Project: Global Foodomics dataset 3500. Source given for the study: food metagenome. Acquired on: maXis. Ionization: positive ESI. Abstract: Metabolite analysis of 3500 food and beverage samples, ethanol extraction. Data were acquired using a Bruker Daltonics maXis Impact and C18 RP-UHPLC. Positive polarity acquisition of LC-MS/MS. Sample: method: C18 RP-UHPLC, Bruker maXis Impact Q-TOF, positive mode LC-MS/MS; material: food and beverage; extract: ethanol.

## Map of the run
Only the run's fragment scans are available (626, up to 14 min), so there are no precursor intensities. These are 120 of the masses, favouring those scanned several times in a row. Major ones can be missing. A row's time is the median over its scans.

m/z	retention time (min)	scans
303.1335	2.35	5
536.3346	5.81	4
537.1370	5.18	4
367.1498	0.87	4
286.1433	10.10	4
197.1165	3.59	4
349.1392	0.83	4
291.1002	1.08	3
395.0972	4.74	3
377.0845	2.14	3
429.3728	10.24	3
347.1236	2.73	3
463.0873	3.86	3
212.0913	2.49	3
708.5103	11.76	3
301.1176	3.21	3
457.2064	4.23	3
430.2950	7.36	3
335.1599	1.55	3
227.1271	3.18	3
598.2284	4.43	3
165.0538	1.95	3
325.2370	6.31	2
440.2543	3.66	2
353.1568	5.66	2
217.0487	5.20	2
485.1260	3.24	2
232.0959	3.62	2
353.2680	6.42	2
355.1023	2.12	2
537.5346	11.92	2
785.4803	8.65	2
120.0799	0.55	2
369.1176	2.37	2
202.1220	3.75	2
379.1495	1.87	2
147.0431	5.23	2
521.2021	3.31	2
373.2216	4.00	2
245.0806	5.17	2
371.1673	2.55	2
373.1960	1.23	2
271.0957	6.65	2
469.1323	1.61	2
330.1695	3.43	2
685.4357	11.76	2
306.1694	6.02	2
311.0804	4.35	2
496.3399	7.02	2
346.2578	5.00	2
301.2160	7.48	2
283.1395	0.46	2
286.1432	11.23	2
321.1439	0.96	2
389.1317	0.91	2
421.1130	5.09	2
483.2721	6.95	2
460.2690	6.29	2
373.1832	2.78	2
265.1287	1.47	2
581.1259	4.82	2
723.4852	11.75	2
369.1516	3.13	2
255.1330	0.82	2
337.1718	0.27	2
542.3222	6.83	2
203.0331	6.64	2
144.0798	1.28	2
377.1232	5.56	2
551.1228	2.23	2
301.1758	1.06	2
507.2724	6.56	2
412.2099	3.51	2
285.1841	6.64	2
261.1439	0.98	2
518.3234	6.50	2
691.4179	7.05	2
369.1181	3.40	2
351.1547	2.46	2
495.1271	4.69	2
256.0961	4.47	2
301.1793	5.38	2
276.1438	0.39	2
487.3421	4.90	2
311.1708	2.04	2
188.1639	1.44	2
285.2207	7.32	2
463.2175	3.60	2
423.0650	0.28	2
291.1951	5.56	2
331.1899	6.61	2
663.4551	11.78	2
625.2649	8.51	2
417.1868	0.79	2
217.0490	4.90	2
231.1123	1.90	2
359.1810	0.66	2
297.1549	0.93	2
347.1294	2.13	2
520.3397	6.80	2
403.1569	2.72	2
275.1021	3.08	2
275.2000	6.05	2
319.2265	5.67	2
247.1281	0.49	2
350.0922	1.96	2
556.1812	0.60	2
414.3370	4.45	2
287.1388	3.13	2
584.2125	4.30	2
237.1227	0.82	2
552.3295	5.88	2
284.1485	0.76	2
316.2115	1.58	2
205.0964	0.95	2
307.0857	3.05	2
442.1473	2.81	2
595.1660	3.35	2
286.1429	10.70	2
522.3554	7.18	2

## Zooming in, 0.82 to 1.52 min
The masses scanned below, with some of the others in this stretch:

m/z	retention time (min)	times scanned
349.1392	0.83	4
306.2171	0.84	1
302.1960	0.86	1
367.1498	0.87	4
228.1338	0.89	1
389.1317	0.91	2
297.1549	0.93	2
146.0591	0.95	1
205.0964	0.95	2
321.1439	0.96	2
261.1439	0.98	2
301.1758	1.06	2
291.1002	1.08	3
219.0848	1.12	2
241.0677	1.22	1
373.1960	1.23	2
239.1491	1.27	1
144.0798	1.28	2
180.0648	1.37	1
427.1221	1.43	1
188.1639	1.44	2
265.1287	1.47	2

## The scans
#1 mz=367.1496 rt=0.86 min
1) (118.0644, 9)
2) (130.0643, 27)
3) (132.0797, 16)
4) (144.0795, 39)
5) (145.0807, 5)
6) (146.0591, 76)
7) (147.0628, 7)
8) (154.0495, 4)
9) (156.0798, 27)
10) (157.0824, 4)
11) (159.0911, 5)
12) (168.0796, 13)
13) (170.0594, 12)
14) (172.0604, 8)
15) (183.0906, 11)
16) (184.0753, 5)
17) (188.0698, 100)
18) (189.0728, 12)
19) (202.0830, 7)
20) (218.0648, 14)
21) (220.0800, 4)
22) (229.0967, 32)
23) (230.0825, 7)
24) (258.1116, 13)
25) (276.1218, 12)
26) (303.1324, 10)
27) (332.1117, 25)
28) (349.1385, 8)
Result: Level 2: 1-beta-D-Glucopyranosyl-L-tryptophan | C17H22N2O7 | [M+H]+ | NC(Cc1cn(C2OC(CO)C(O)C(O)C2O)c2ccccc12)C(=O)O.
Annotated peaks: 118.0644 C8H8N+ | 130.0643 C9H8N+ indolylmethyl (quinolinium) | 132.0797 C9H10N+ | 144.0795 C10H10N+ | 146.0591 C9H8NO+ | 154.0495 C7H8NO3+ | 156.0798 C11H10N+ | 159.0911 C10H11N2+ tryptophan immonium | 168.0796 C12H10N+ loss of C5H13NO7 | 170.0594 C11H8NO+ loss of C6H15NO6 | 172.0604 C7H10NO4+ loss of C10H13NO3 | 183.0906 C12H11N2+ loss of C5H12O7 | 184.0753 C12H10NO+ loss of C5H13NO6 | 188.0698 C11H10NO2+ loss of C6H13NO5 | 218.0648 C8H12NO6+ loss of C9H11NO | 220.0800 C8H14NO6+ loss of C9H9NO | 229.0967 C13H13N2O2+ loss of C4H10O5 | 258.1116 C15H16NO3+ loss of C2H7NO4 | 276.1218 C15H18NO4+ loss of C2H5NO3 | 303.1324 C16H19N2O4+ loss of CH2O2 + H2O | 332.1117 C17H18NO6+ loss of H2O + NH3

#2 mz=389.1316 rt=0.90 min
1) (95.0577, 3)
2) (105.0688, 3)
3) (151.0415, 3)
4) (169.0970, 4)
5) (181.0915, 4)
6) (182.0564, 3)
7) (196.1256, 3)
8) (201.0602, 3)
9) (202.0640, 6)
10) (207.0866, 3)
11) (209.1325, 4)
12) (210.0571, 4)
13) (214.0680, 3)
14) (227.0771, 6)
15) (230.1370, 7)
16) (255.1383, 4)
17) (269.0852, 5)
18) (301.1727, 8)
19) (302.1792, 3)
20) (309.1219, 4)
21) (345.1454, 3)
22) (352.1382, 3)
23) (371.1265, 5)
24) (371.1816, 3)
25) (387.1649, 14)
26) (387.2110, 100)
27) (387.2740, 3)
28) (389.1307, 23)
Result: Comes out with scan 1, and together they fit one molecule, C17H22N2O7, as [M+H]+ there and [M+Na]+ here. The ion is then C17H22N2NaO7+.

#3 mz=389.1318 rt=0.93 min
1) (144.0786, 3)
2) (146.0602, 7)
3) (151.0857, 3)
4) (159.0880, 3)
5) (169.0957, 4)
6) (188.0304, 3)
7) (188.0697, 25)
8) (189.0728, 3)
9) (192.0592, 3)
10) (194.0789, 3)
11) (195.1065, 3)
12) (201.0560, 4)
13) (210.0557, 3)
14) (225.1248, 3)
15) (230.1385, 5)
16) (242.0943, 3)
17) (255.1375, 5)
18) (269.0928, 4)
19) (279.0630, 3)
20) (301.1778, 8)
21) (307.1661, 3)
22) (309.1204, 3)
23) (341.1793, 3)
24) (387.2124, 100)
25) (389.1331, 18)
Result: Comes out with scan 1, and together they fit one molecule, C17H22N2O7, as [M+H]+ there and [M+Na]+ here. That would make the ion C17H22N2NaO7+.

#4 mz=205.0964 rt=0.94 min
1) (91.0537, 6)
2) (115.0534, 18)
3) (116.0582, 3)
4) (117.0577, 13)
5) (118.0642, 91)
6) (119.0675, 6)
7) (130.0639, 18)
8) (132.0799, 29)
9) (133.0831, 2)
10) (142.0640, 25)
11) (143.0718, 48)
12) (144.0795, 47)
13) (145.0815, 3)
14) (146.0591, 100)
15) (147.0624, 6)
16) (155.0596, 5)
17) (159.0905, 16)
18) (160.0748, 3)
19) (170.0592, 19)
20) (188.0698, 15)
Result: Neutral formula C11H12N2O2 ([M+H]+); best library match Tryptophan, SMILES NC(Cc1c[nH]c2ccccc12)C(=O)O.
Annotated peaks: 91.0537 C7H7+ loss of C4H6N2O2 | 115.0534 C9H7+ loss of C2H6N2O2 | 117.0577 C8H7N+• | 118.0642 C8H8N+ loss of C3H5NO2 | 130.0639 C9H8N+ indolylmethyl (quinolinium) | 132.0799 C9H10N+ loss of C2H3NO2 | 142.0640 C10H8N+ loss of CH5NO2 | 143.0718 C10H9N+• | 144.0795 C10H10N+ loss of CH3NO2 | 146.0591 C9H8NO+ loss of C2H5NO | 159.0905 C10H11N2+ tryptophan immonium | 170.0592 C11H8NO+ loss of H2O + NH3 | 188.0698 C11H10NO2+ loss of NH3

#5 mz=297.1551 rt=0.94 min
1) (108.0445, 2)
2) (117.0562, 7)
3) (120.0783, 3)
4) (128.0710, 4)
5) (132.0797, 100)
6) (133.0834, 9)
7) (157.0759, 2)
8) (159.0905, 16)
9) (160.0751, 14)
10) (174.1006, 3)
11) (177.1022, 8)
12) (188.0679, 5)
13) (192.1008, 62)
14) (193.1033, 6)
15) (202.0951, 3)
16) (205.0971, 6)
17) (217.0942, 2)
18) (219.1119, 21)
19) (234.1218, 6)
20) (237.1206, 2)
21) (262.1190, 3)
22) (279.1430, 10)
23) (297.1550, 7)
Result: Best ion formula, uncertain: C13H21N4O4+. (p = 0.58).
Chance of each structure for C13H20N4O4 [M+H]+: COC(=O)C(CCCNC(=N)N)n1c(C=O)ccc1CO (in silico) 0.15 | none of these 0.85
Annotated peaks: 132.0797 C9H10N+ loss of C4H11N3O4 | 159.0905 C10H11N2+ loss of C3H10N2O4 | 160.0751 C10H10NO+ loss of C3H11N3O3 | 177.1022 C10H13N2O+ loss of C3H8N2O3 | 192.1008 C11H14NO2+ loss of C2H7N3O2 | 205.0971 C11H13N2O2+ loss of C2H8N2O2 | 219.1119 C12H15N2O2+ loss of CH6N2O2 | 234.1218 C12H16N3O2+ loss of CH5NO2 | 279.1430 C13H19N4O3+ loss of H2O | 297.1550 C13H21N4O4+ precursor

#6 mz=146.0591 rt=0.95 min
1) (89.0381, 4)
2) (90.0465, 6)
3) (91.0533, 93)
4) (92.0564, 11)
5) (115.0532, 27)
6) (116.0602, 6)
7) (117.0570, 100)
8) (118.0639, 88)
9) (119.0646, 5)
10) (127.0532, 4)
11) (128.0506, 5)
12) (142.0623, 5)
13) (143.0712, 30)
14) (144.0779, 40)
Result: Ion formula C9H8NO+; adduct and structure open. (p = 1.00). Likely class: Indoles and derivatives. Possibly formed in the source.
Annotated peaks: 91.0533 C7H7+ loss of C2HNO | 117.0570 C8H7N+• | 118.0639 C8H8N+ loss of CO

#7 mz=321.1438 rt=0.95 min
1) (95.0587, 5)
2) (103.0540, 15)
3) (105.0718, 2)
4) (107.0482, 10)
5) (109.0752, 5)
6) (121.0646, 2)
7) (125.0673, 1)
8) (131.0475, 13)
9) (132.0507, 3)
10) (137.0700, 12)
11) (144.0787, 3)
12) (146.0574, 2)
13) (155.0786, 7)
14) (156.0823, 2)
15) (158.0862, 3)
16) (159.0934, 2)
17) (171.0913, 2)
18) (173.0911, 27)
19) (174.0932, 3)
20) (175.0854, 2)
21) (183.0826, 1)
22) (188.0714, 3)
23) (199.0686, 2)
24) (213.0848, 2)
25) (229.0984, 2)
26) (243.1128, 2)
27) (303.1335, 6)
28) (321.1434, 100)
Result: Ion formula C16H21N2O5+; adduct and structure open. (p = 0.96).
Annotated peaks: 95.0587 C5H7N2+ | 103.0540 C8H7+ | 107.0482 C7H7O+ | 109.0752 C6H9N2+ | 121.0646 C8H9O+ | 131.0475 C9H7O+ loss of C7H14N2O4 | 137.0700 C7H9N2O+ loss of C9H12O4 | 144.0787 C10H10N+ loss of C6H11NO5 | 171.0913 C11H11N2+ loss of C5H10O5 | 173.0911 C7H13N2O3+ loss of C9H8O2 | 175.0854 C10H11N2O+ loss of C6H10O4 | 199.0686 C8H11N2O4+ loss of C8H10O | 213.0848 C9H13N2O4+ loss of C7H8O | 243.1128 C14H15N2O2+ loss of C2H6O3 | 303.1335 C16H19N2O4+ loss of H2O | 321.1434 C16H21N2O5+ precursor

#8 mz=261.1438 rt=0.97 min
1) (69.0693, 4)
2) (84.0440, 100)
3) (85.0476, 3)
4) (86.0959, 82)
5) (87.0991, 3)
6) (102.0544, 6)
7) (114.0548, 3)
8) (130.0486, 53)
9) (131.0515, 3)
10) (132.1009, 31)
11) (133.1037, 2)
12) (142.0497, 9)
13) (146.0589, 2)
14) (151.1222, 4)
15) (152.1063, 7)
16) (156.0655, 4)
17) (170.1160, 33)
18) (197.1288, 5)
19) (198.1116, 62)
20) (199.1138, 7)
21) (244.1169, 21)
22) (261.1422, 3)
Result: [M+H]+ of C11H20N2O5. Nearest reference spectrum gamma-Glutamylleucine, CC(C)CC(NC(=O)CCC(N)C(=O)O)C(=O)O; the fit is partial, so an isomer is as likely. Belongs to Organic acids and derivatives / Carboxylic acids and derivatives.
Annotated peaks: 69.0693 C5H9+ loss of C6H12N2O5 | 84.0440 C4H6NO+ loss of C7H15NO4 | 86.0959 C5H12N+ loss of C6H9NO5 | 114.0548 C5H8NO2+ loss of C6H13NO3 | 130.0486 C5H8NO3+ loss of C6H13NO2 | 132.1009 C6H14NO2+ loss of C5H7NO3 | 142.0497 C6H8NO3+ loss of C5H13NO2 | 152.1063 C9H14NO+ loss of C2H7NO4 | 170.1160 C9H16NO2+ loss of C2H5NO3 | 197.1288 C10H17N2O2+ loss of CH2O2 + H2O | 198.1116 C10H16NO3+ loss of CH5NO2 | 261.1422 C11H21N2O5+ precursor

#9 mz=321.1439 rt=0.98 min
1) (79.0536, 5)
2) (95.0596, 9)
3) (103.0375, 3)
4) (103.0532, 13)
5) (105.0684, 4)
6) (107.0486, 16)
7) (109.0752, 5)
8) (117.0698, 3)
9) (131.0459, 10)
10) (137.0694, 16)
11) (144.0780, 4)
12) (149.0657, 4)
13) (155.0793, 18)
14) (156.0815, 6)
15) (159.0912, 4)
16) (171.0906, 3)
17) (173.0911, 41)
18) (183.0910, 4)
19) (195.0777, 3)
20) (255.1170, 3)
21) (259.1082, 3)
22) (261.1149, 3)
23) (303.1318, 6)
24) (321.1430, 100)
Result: Ion formula C16H21N2O5+; adduct and structure open. (p = 0.96).
Annotated peaks: 79.0536 C6H7+ | 95.0596 C5H7N2+ | 103.0375 C4H7O3+ | 103.0532 C8H7+ | 105.0684 C8H9+ | 107.0486 C7H7O+ | 109.0752 C6H9N2+ | 117.0698 C9H9+ | 137.0694 C7H9N2O+ loss of C9H12O4 | 155.0793 C7H11N2O2+ loss of C9H10O3 | 159.0912 C10H11N2+ loss of C6H10O5 | 171.0906 C11H11N2+ loss of C5H10O5 | 173.0911 C7H13N2O3+ loss of C9H8O2 | 183.0910 C12H11N2+ loss of C4H10O5 | 195.0777 C14H11O+ | 259.1082 C14H15N2O3+ loss of C2H6O2 | 303.1318 C16H19N2O4+ loss of H2O | 321.1430 C16H21N2O5+ precursor

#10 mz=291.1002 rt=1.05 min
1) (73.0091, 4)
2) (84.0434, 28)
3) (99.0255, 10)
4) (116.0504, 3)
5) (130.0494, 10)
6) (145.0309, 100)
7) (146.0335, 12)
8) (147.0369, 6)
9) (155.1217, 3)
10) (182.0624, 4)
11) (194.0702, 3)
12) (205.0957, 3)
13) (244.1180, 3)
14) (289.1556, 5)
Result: Tentatively CC=CSCC(NC(=O)CCC(N)C(=O)O)C(=O)O (C11H18N2O5S, [M+H]+). (p = 0.62). Likely class: Carboxylic acids and derivatives.
Chance of each structure for C11H18N2O5S [M+H]+: CC=CSCC(NC(=O)CCC(N)C(=O)O)C(=O)O 0.62 | none of these 0.38
Annotated peaks: 73.0091 C3H5S+ | 84.0434 C4H6NO+ | 99.0255 C5H7S+ loss of C6H12N2O5 | 130.0494 C5H8NO3+ loss of C6H11NO2S | 145.0309 C6H9O2S+ loss of C5H10N2O3 | 182.0624 C9H12NOS+ loss of C2H7NO4

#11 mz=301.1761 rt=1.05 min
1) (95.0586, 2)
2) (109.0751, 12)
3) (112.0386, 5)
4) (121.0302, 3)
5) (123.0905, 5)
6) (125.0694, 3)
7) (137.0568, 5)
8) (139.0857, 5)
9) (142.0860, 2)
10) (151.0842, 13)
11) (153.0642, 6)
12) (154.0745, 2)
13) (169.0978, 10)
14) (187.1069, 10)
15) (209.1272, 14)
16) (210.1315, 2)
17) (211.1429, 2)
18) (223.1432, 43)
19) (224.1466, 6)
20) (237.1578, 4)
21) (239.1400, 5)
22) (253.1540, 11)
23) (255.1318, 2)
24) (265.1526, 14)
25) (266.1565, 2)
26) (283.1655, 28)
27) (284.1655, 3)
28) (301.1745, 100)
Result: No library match. Candidate ion formulas, none certain: C14H25N2O5+ 0.52. If right, neutral C14H24N2O5, [M+H]+. Assuming C14H25N2O5+: fragments: 283.1655 C14H23N2O4+, 265.1526 C14H21N2O3+, 253.1540 C13H21N2O3+, 237.1578 C13H21N2O2+, 223.1432 C12H19N2O2+, 211.1429 C11H19N2O2+, 209.1272 C11H17N2O2+, 187.1069 C8H15N2O3+, 153.0642 C7H9N2O2+, 139.0857 C7H11N2O+, 125.0694 C6H9N2O+, 123.0905 C7H11N2+, 112.0386 C5H6NO2+, 109.0751 C6H9N2+, 95.0586 C5H7N2+. Losses from the precursor: H2O to 283.1655, 2 H2O to 265.1526.

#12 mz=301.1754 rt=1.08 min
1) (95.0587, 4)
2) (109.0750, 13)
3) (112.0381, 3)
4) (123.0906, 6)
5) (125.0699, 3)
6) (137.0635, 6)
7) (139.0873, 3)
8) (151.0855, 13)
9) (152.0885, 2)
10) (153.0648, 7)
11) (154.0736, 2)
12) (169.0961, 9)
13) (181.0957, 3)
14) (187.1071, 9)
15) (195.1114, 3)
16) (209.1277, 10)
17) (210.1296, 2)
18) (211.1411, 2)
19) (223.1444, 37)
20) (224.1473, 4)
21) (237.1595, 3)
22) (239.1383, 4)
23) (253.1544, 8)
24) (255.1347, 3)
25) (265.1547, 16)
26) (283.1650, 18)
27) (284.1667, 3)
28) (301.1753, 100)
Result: Best ion formula, uncertain: C14H25N2O5+. The call may need more than this one scan. (p = 0.63).
Annotated peaks: 95.0587 C5H7N2+ | 109.0750 C6H9N2+ loss of C8H16O5 | 112.0381 C5H6NO2+ loss of C9H19NO3 | 123.0906 C7H11N2+ loss of C7H14O5 | 125.0699 C6H9N2O+ loss of C8H16O4 | 151.0855 C8H11N2O+ loss of C6H14O4 | 153.0648 C7H9N2O2+ loss of C7H16O3 | 169.0961 C8H13N2O2+ loss of C6H12O3 | 181.0957 C9H13N2O2+ loss of C5H12O3 | 187.1071 C8H15N2O3+ loss of C6H10O2 | 195.1114 C10H15N2O2+ loss of C4H10O3 | 209.1277 C11H17N2O2+ loss of C3H8O3 | 223.1444 C12H19N2O2+ loss of C2H6O3 | 237.1595 C13H21N2O2+ loss of CH2O2 + H2O | 239.1383 C12H19N2O3+ loss of C2H6O2 | 253.1544 C13H21N2O3+ loss of CH4O2 | 265.1547 C14H21N2O3+ loss of 2 H2O | 283.1650 C14H23N2O4+ loss of H2O | 301.1753 C14H25N2O5+ precursor

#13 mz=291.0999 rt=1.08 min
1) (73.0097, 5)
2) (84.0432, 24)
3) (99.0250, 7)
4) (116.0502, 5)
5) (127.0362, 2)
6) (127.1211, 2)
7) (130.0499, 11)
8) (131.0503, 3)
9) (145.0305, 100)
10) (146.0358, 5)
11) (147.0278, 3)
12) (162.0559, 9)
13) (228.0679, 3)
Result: Tentatively CC=CSCC(NC(=O)CCC(N)C(=O)O)C(=O)O (C11H18N2O5S, [M+H]+). (p = 0.64).
Chance of each structure for C11H18N2O5S [M+H]+: CC=CSCC(NC(=O)CCC(N)C(=O)O)C(=O)O 0.64 | none of these 0.36
Annotated peaks: 73.0097 C3H5S+ | 84.0432 C4H6NO+ | 99.0250 C5H7S+ loss of C6H12N2O5 | 130.0499 C5H8NO3+ loss of C6H11NO2S | 145.0305 C6H9O2S+ loss of C5H10N2O3

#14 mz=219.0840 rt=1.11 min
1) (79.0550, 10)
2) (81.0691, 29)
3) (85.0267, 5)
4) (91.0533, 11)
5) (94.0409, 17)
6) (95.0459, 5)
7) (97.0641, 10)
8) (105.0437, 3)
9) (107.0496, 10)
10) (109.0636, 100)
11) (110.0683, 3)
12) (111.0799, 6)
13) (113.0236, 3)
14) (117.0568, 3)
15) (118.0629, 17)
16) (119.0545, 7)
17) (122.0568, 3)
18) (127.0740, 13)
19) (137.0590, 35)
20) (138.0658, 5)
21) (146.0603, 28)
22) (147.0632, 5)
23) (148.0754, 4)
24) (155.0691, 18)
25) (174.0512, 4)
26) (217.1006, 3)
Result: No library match. Candidate ion formulas, none certain: C10H13F2O3+ 0.12. Fragments with one fitting formula: 107.0496 C7H7O+, 91.0533 C7H7+, 81.0691 C6H9+, 79.0550 C6H7+.

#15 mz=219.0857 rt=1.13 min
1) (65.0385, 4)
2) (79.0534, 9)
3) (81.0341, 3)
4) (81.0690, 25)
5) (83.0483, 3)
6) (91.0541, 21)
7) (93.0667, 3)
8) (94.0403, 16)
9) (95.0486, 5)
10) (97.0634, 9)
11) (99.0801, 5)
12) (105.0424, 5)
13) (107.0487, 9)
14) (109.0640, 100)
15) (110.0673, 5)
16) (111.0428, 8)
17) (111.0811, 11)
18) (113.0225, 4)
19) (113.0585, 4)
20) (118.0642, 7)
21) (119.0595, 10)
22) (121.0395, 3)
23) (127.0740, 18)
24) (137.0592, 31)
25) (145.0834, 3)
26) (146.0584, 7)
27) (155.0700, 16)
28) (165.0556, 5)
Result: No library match. Candidate ion formulas, none certain: C9H15O6+ 0.83. If right, neutral C9H14O6, [M+H]+. Assuming C9H15O6+: peaks explained: 155.0700 C8H11O3+, 137.0592 C8H9O2+, 127.0740 C7H11O2+, 111.0811 C7H11O+, 111.0428 C6H7O2+, 109.0640 C7H9O+, 107.0487 C7H7O+, 99.0801 C6H11O+, 97.0634 C6H9O+, 95.0486 C6H7O+, 91.0541 C7H7+, 81.0690 C6H9+, 79.0534 C6H7+. Losses from the precursor: CH2O2 + H2O to 155.0700.

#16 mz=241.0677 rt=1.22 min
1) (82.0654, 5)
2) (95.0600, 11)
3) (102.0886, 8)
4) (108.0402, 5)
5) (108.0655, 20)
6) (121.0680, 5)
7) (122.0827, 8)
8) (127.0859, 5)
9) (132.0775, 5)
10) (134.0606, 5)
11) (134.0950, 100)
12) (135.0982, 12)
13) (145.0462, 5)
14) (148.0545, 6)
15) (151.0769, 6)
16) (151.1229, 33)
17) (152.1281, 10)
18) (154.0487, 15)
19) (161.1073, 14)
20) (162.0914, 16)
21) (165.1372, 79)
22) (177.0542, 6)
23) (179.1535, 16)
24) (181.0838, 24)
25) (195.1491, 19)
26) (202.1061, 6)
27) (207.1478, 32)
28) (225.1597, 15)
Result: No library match. No confident formula. Fragments with one fitting formula: 108.0655 C3H10NO3+, 95.0600 C5H7N2+.

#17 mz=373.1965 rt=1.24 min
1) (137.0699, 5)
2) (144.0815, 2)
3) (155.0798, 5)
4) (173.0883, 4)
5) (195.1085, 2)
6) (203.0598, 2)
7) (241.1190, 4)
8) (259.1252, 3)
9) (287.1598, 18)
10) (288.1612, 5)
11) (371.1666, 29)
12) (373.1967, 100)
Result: Best ion formula, uncertain: C17H29N2O7+. This ion alone may not settle the call.

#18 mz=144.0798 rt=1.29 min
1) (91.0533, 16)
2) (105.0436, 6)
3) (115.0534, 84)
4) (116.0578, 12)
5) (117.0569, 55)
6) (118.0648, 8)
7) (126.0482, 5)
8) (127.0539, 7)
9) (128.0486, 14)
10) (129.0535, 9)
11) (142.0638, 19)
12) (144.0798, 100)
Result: Ion formula C10H10N+; adduct and structure open. (p = 1.00). Likely class: Indoles and derivatives.
Annotated peaks: 91.0533 C7H7+ loss of C3H3N | 115.0534 C9H7+ loss of CH3N | 117.0569 C8H7N+• | 118.0648 C8H8N+ loss of C2H2 | 127.0539 C10H7+ loss of NH3 | 128.0486 C9H6N+ loss of CH4 | 144.0798 C10H10N+ precursor

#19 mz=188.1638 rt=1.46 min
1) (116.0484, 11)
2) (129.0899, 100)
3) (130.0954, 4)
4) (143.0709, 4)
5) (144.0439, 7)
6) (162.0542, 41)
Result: Ion formula C10H22NO2+; adduct and structure open. (p = 0.95).
Chance of each structure for C10H22NO2 [M]+: trimethyl(2-pentanoyloxyethyl)azanium, CCCCC(=O)OCC[N+](C)(C)C 0.06 | trimethyl-[2-(3-methylbutanoyloxy)ethyl]azanium, CC(C)CC(=O)OCC[N+](C)(C)C 0.06 | none of these 0.88
Annotated peaks: 129.0899 C7H13O2+ loss of C3H9N

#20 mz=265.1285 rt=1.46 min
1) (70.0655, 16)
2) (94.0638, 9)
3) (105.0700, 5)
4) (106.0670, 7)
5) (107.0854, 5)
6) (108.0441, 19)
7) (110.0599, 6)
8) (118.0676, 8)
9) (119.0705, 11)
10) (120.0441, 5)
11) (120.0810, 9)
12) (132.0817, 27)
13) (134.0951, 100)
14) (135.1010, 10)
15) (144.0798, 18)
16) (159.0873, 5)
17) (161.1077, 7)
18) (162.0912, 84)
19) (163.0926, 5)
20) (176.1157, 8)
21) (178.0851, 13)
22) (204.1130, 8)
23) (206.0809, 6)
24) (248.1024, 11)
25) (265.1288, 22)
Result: Formula C12H16N4O3 ([M+H]+), rings plus double bonds: 7. No structure assigned.
Annotated peaks: 70.0655 C4H8N+ loss of C8H9N3O3 | 94.0638 C6H8N+ loss of C6H9N3O3 | 105.0700 C8H9+ loss of C4H8N4O3 | 107.0854 C8H11+ loss of C4H6N4O3 | 108.0441 C6H6NO+ loss of C6H11N3O2 | 110.0599 C6H8NO+ loss of C6H9N3O2 | 119.0705 C5H11O3+ loss of C7H6N4 | 120.0441 C7H6NO+ loss of C5H11N3O2 | 120.0810 C8H10N+ loss of C4H7N3O3 | 134.0951 C9H12N+ loss of C3H5N3O3 | 144.0798 C10H10N+ loss of C2H7N3O3 | 159.0873 C5H11N4O2+ loss of C7H6O | 161.1077 C10H13N2+ loss of C2H4N2O3 | 162.0912 C10H12NO+ loss of C2H5N3O2 | 178.0851 C10H12NO2+ loss of C2H5N3O | 204.1130 C11H14N3O+ loss of CH3NO2 | 206.0809 C11H12NO3+ loss of CH5N3 | 248.1024 C12H14N3O3+ loss of NH3 | 265.1288 C12H17N4O3+ precursor

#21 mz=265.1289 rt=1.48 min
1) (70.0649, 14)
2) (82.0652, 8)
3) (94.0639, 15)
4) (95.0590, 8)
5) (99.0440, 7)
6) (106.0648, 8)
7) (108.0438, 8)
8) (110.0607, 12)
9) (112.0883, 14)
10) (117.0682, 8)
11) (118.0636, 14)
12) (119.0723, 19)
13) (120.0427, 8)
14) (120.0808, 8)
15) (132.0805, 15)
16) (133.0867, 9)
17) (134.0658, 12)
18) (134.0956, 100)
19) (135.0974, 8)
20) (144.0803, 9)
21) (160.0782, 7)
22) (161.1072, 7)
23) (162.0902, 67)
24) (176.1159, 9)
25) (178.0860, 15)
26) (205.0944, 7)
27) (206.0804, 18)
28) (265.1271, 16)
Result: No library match. Candidate ion formulas, none certain: C12H17N4O3+ 0.64. Assuming C12H17N4O3+: assigned ions: 206.0804 C11H12NO3+, 205.0944 C11H13N2O2+, 178.0860 C10H12NO2+, 176.1159 C10H14N3+, 162.0902 C10H12NO+, 161.1072 C10H13N2+, 144.0803 C10H10N+, 134.0956 C9H12N+, 132.0805 C9H10N+, 120.0808 C8H10N+, 120.0427 C7H6NO+, 118.0636 C8H8N+, 117.0682 C9H9+, 108.0438 C6H6NO+, 106.0648 C7H8N+, 99.0440 C5H7O2+, 95.0590 C5H7N2+, 94.0639 C6H8N+, 82.0652 C5H8N+, 70.0649 C4H8N+.

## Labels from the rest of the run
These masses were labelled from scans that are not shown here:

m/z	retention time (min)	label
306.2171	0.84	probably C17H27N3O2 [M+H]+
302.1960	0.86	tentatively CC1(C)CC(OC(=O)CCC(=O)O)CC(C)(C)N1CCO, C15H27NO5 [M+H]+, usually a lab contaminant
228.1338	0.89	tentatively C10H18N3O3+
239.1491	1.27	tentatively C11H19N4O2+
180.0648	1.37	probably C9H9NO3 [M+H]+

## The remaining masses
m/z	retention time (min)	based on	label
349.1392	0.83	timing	probably [M+H-H2O]+ of the molecule that gives 367.1498 (putatively 1-beta-D-Glucopyranosyl-L-tryptophan)
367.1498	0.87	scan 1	putatively 1-beta-D-Glucopyranosyl-L-tryptophan, C17H22N2O7 [M+H]+
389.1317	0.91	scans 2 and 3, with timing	probably [M+Na]+ of the molecule that gives 367.1498 (putatively 1-beta-D-Glucopyranosyl-L-tryptophan)
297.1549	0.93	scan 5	tentatively C13H21N4O4+
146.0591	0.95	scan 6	C9H8NO+
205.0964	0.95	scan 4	putatively Tryptophan, C11H12N2O2 [M+H]+
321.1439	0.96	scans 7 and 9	C16H21N2O5+
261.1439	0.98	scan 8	tentatively gamma-Glutamylleucine or an isomer, C11H20N2O5 [M+H]+
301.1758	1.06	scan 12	tentatively C14H25N2O5+
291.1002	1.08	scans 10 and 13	tentatively CC=CSCC(NC(=O)CCC(N)C(=O)O)C(=O)O, C11H18N2O5S [M+H]+
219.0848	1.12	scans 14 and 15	unknown
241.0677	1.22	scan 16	unknown
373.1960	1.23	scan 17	tentatively C17H29N2O7+
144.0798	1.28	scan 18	C10H10N+
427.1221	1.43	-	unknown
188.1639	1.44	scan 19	C10H22NO2+
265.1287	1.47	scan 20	probably C12H16N4O3 [M+H]+

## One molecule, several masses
- At 0.87 min, 3 masses probably come from one molecule, putatively 1-beta-D-Glucopyranosyl-L-tryptophan (C17H22N2O7): 367.1498 [M+H]+, 389.1317 [M+Na]+ and 349.1392 [M+H-H2O]+.